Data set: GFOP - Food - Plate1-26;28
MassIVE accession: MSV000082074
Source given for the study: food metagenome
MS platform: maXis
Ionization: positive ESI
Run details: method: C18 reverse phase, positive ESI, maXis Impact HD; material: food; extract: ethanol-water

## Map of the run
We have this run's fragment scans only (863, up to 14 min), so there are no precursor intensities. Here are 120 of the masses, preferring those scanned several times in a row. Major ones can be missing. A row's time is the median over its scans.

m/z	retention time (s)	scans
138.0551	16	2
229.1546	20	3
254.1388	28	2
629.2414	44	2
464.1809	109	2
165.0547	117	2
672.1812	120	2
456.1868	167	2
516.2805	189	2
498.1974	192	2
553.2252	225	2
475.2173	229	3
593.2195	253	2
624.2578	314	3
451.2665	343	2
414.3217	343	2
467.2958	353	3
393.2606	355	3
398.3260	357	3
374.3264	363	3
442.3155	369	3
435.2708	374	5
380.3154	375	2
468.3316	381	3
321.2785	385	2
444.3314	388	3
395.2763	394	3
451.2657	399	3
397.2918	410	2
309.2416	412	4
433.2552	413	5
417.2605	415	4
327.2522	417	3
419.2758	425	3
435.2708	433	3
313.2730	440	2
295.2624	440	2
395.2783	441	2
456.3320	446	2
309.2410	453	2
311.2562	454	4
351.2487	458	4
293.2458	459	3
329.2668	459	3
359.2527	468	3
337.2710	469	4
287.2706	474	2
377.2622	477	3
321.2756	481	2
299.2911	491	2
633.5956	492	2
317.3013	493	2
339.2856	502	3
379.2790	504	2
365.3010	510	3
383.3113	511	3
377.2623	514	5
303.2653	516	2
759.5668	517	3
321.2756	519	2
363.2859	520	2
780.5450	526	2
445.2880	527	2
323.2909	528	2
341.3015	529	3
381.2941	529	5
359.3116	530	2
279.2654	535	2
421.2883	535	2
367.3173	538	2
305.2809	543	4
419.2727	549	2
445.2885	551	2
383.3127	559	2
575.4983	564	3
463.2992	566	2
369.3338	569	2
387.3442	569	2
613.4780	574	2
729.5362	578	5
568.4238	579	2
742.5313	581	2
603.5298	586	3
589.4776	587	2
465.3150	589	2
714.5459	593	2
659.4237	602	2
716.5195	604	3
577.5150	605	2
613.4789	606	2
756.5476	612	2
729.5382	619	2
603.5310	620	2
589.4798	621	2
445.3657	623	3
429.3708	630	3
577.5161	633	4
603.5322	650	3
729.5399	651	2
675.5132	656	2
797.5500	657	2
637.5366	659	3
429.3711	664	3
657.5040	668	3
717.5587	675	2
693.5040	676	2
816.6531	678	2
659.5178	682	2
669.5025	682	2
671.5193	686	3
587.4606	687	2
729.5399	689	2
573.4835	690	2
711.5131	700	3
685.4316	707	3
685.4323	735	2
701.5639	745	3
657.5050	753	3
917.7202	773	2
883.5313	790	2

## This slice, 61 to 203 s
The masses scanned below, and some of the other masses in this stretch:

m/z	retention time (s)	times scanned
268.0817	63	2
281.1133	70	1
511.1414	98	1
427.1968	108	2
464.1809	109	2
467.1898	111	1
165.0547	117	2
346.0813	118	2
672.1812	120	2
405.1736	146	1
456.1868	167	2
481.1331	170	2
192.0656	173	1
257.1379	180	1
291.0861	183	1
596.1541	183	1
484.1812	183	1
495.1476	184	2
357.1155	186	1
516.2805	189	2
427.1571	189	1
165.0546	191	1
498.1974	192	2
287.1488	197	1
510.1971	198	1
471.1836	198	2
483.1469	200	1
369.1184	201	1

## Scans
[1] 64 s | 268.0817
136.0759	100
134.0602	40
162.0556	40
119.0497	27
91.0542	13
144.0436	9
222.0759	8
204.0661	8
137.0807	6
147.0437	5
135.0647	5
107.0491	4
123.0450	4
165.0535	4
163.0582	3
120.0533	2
Likely formula C12H13NO6 ([M+H]+, ion C12H14NO6+). Class: Carboxylic acids and derivatives.
Candidates for C12H13NO6 [M+H]+, with the chance of each:
  O=C(O)CC(=O)NC(Cc1ccc(O)cc1)C(=O)O (in silico) (16%)
  something else (84%)
Peak assignments:
  91.0542 = C7H7+
  107.0491 = C7H7O+
  119.0497 = C8H7O+
  123.0450 = C7H7O2+
  134.0602 = C8H8NO+
  136.0759 = C8H10NO+
  144.0436 = C9H6NO+
  147.0437 = C9H7O2+
  162.0556 = C9H8NO2+
  204.0661 = C11H10NO3+
  222.0759 = C11H12NO4+

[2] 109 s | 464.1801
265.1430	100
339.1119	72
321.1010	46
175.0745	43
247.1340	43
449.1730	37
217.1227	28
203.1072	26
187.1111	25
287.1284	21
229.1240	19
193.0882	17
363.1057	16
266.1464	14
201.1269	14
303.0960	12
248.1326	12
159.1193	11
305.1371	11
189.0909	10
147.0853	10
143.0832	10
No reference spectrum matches. Tentative formulas, best first: C25H26N3O6+ 0.21.

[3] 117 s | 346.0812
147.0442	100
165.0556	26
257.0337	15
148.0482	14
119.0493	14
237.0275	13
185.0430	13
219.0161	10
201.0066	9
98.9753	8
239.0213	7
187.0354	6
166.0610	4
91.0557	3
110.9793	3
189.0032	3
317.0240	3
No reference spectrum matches. No formula scored well.

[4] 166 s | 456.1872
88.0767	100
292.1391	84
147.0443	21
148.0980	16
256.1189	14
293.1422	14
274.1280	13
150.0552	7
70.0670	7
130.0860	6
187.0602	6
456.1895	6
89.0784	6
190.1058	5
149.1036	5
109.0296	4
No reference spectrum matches. Tentative formulas, best first: C21H30NO10+ 0.20. Low-mass fragments fit 88.0767 C4H10NO+.

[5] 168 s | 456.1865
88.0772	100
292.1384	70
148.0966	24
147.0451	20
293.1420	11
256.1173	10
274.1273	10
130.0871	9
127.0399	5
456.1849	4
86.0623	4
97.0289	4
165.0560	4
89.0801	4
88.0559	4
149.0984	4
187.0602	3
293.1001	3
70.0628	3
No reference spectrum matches. Tentative formulas, best first: C21H30NO10+ 0.36. Low-mass fragments fit 148.0966 C6H14NO3+, 88.0772 C4H10NO+.

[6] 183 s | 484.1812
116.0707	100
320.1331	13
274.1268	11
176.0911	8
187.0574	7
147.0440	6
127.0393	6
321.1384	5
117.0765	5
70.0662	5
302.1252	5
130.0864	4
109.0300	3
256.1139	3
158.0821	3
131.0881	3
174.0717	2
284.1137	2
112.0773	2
Best ion formula, uncertain: C22H30NO11+.
Peak assignments:
  70.0662 = C4H8N+
  116.0707 = C5H10NO2+
  127.0393 = C6H7O3+
  130.0864 = C6H12NO2+
  147.0440 = C9H7O2+
  176.0911 = C7H14NO4+
  274.1268 = C12H20NO6+
  302.1252 = C13H20NO7+
  320.1331 = C13H22NO8+

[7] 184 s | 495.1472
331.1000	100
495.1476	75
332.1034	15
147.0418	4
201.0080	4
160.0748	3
Best ion formula, uncertain: C21H28NaO12+.
Candidates for C21H28O12 [M+Na]+, with the chance of each:
  CC1OC(OCC2OC(OC(=O)C=Cc3ccc(O)cc3)C(O)C(O)C2O)C(O)C(O)C1O (28%)
  something else (72%)
Peak assignments:
  147.0418 = C7H8NaO2+
  495.1476 = C21H28NaO12+ precursor

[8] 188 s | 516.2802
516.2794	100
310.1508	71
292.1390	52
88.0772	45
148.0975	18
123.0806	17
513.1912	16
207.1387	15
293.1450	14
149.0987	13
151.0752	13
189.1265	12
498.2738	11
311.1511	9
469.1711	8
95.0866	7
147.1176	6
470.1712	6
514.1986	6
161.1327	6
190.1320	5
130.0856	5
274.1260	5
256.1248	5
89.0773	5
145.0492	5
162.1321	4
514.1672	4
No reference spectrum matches. Tentative formulas, best first: C25H42NO10+ 0.27. Neutral losses: H2O to 498.2738. Low-mass fragments fit 95.0866 C7H11+, 88.0772 C4H10NO+.

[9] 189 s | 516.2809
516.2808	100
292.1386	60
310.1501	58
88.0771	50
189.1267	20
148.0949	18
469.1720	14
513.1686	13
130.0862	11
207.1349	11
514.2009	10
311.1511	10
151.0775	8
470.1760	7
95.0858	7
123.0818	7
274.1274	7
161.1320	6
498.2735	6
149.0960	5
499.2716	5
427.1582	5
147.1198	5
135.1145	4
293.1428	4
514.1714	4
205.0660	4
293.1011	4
Best ion formula, uncertain: C26H38N5O6+. Another ion of the same compound would help confirm this.
Peak assignments:
  88.0771 = C4H10NO+
  95.0858 = C7H11+
  123.0818 = C8H11O+
  130.0862 = C6H12NO2+
  135.1145 = C5H15N2O2+
  161.1320 = C12H17+
  189.1267 = C13H17O+
  205.0660 = C15H9O+
  207.1349 = C8H19N2O4+
  292.1386 = C13H18N5O3+
  293.1011 = C15H17O6+
  310.1501 = C13H20N5O4+
  498.2735 = C26H36N5O5+
  516.2808 = C26H38N5O6+ precursor

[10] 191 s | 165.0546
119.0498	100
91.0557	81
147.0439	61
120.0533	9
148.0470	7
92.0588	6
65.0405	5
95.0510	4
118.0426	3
Composition C9H9O3+; not identified further. Class: Cinnamic acids and derivatives.
Peak assignments:
  91.0557 = C7H7+
  119.0498 = C8H7O+
  147.0439 = C9H7O2+

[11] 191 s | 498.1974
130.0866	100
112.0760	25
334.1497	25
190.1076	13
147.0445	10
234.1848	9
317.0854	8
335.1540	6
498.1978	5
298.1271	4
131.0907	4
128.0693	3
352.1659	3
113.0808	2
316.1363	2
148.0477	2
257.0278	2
Likely formula C23H31NO11 ([M+H]+, ion C23H32NO11+).
Peak assignments:
  112.0760 = C6H10NO+
  130.0866 = C6H12NO2+
  147.0445 = C9H7O2+
  190.1076 = C8H16NO4+
  234.1848 = C15H24NO+
  298.1271 = C14H20NO6+
  317.0854 = C13H17O9+
  334.1497 = C14H24NO8+
  498.1978 = C23H32NO11+ precursor

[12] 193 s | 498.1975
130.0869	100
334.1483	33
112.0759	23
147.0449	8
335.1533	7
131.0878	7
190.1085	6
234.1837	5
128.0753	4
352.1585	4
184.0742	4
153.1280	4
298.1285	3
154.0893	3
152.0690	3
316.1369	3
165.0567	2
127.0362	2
Likely formula C23H31NO11 ([M+H]+, ion C23H32NO11+).
Peak assignments:
  112.0759 = C6H10NO+
  130.0869 = C6H12NO2+
  147.0449 = C9H7O2+
  190.1085 = C8H16NO4+
  234.1837 = C15H24NO+
  334.1483 = C14H24NO8+
  352.1585 = C14H26NO9+

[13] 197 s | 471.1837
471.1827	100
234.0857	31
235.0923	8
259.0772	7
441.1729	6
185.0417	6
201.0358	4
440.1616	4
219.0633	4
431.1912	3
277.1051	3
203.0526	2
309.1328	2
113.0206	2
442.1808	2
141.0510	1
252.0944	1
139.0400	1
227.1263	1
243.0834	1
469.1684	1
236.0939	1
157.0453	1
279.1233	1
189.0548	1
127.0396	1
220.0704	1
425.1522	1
Likely formula C20H32O11 ([M+Na]+, ion C20H32NaO11+). Class: Benzene and substituted derivatives.
Candidates for C20H32O11 [M+Na]+, with the chance of each:
  COc1cc(CCCO)cc(OC)c1OC(CO)COC1OC(CO)C(O)C(O)C1O (in silico) (19%)
  COc1cc(OC(CO)COC2OC(CO)C(O)C(O)C2O)c(OC)cc1CCCO (13%)
  something else (68%)
Peak assignments:
  113.0206 = C3H6NaO3+
  139.0400 = C7H7O3+
  141.0510 = C5H10NaO3+
  185.0417 = C6H10NaO5+
  201.0358 = C6H10NaO6+
  203.0526 = C6H12NaO6+
  235.0923 = C11H16NaO4+
  277.1051 = C13H18NaO5+
  441.1729 = C19H30NaO10+
  471.1827 = C20H32NaO11+ precursor

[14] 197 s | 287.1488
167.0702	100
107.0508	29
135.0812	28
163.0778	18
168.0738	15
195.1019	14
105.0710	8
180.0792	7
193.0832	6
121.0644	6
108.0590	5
Tentatively COc1cc(CCCO)cc(OC)c1OC(CO)CO (C14H22O6, [M+H]+). Class: Benzene and substituted derivatives.
Candidates for C14H22O6 [M+H]+, with the chance of each:
  COc1cc(CCCO)cc(OC)c1OC(CO)CO (65%)
  something else (35%)
Peak assignments:
  105.0710 = C8H9+
  107.0508 = C7H7O+
  121.0644 = C8H9O+
  135.0812 = C9H11O+
  167.0702 = C9H11O3+
  195.1019 = C11H15O3+

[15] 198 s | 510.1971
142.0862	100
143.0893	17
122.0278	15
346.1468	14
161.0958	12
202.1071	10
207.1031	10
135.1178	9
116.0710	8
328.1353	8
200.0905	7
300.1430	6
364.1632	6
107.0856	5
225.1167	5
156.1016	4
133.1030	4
Best ion formula, uncertain: C24H32NO11+. Another ion of the same compound would help confirm this.
Peak assignments:
  107.0856 = C8H11+
  116.0710 = C5H10NO2+
  135.1178 = C10H15+
  142.0862 = C7H12NO2+
  161.0958 = C11H13O+
  200.0905 = C9H14NO4+
  202.1071 = C9H16NO4+
  207.1031 = C12H15O3+
  300.1430 = C14H22NO6+
  328.1353 = C22H18NO2+
  364.1632 = C15H26NO9+

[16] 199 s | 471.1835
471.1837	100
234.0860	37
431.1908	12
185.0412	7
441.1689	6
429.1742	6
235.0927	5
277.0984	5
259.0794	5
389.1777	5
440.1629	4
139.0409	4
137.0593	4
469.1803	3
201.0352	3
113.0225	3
Best ion formula, uncertain: C20H32NaO11+.
Candidates for C20H32O11 [M+Na]+, with the chance of each:
  COc1cc(OC(CO)COC2OC(CO)C(O)C(O)C2O)c(OC)cc1CCCO (18%)
  COc1cc(CCCO)cc(OC)c1OC(CO)COC1OC(CO)C(O)C(O)C1O (in silico) (11%)
  something else (71%)
Peak assignments:
  137.0593 = C8H9O2+
  185.0412 = C6H10NaO5+
  235.0927 = C11H16NaO4+
  429.1742 = C18H30NaO10+
  441.1689 = C19H30NaO10+

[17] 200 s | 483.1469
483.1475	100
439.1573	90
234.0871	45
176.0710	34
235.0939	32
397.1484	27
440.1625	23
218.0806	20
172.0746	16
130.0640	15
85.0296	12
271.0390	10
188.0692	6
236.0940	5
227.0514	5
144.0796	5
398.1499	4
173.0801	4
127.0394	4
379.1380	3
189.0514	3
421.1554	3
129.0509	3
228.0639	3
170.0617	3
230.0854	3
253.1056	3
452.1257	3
Likely formula C20H28O12 ([M+Na]+, ion C20H28NaO12+).
Candidates for C20H28O12 [M+Na]+, with the chance of each:
  COc1cc(CCCO)cc(OC)c1OC1OC(COC(=O)CC(=O)O)C(O)C(O)C1O (in silico) (15%)
  something else (85%)
Peak assignments:
  85.0296 = C4H5O2+
  235.0939 = C11H16NaO4+
  439.1573 = C19H28NaO10+
  483.1475 = C20H28NaO12+ precursor

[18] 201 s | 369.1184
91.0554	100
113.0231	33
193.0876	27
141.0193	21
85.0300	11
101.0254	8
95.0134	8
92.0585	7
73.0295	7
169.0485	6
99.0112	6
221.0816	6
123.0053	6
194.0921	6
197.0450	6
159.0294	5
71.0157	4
Composition C17H21O9+; not identified further. Class: Organooxygen compounds.
Peak assignments:
  73.0295 = C3H5O2+
  85.0300 = C4H5O2+
  91.0554 = C7H7+
  95.0134 = C5H3O2+
  113.0231 = C5H5O3+
  141.0193 = C6H5O4+
  159.0294 = C6H7O5+
  169.0485 = C8H9O4+
  193.0876 = C11H13O3+
  197.0450 = C9H9O5+
  221.0816 = C12H13O4+

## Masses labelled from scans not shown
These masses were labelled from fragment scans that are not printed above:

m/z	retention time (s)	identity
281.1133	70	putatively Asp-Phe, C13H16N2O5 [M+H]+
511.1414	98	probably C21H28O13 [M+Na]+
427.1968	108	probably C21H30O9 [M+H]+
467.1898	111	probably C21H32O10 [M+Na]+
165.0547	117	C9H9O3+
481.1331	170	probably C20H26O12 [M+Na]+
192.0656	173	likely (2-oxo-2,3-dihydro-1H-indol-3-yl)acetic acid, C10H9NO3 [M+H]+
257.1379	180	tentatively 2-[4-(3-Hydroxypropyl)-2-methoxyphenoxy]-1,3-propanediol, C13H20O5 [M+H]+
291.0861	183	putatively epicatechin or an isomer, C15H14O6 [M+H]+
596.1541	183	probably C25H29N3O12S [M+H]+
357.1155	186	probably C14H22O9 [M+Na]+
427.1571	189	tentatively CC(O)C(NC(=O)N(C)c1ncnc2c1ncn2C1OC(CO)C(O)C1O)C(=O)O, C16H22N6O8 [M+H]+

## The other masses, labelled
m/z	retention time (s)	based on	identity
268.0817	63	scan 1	probably C12H13NO6 [M+H]+
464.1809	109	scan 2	not assigned
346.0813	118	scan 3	not assigned
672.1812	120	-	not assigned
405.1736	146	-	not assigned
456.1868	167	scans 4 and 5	not assigned
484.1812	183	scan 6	tentatively C22H30NO11+
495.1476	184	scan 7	tentatively C21H28NaO12+
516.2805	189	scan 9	tentatively C26H38N5O6+
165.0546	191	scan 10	C9H9O3+
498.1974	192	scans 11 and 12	probably C23H31NO11 [M+H]+
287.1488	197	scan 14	tentatively COc1cc(CCCO)cc(OC)c1OC(CO)CO, C14H22O6 [M+H]+
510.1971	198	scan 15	tentatively C24H32NO11+
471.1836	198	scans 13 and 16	probably C20H32O11 [M+Na]+
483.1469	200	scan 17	probably C20H28O12 [M+Na]+
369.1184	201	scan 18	C17H21O9+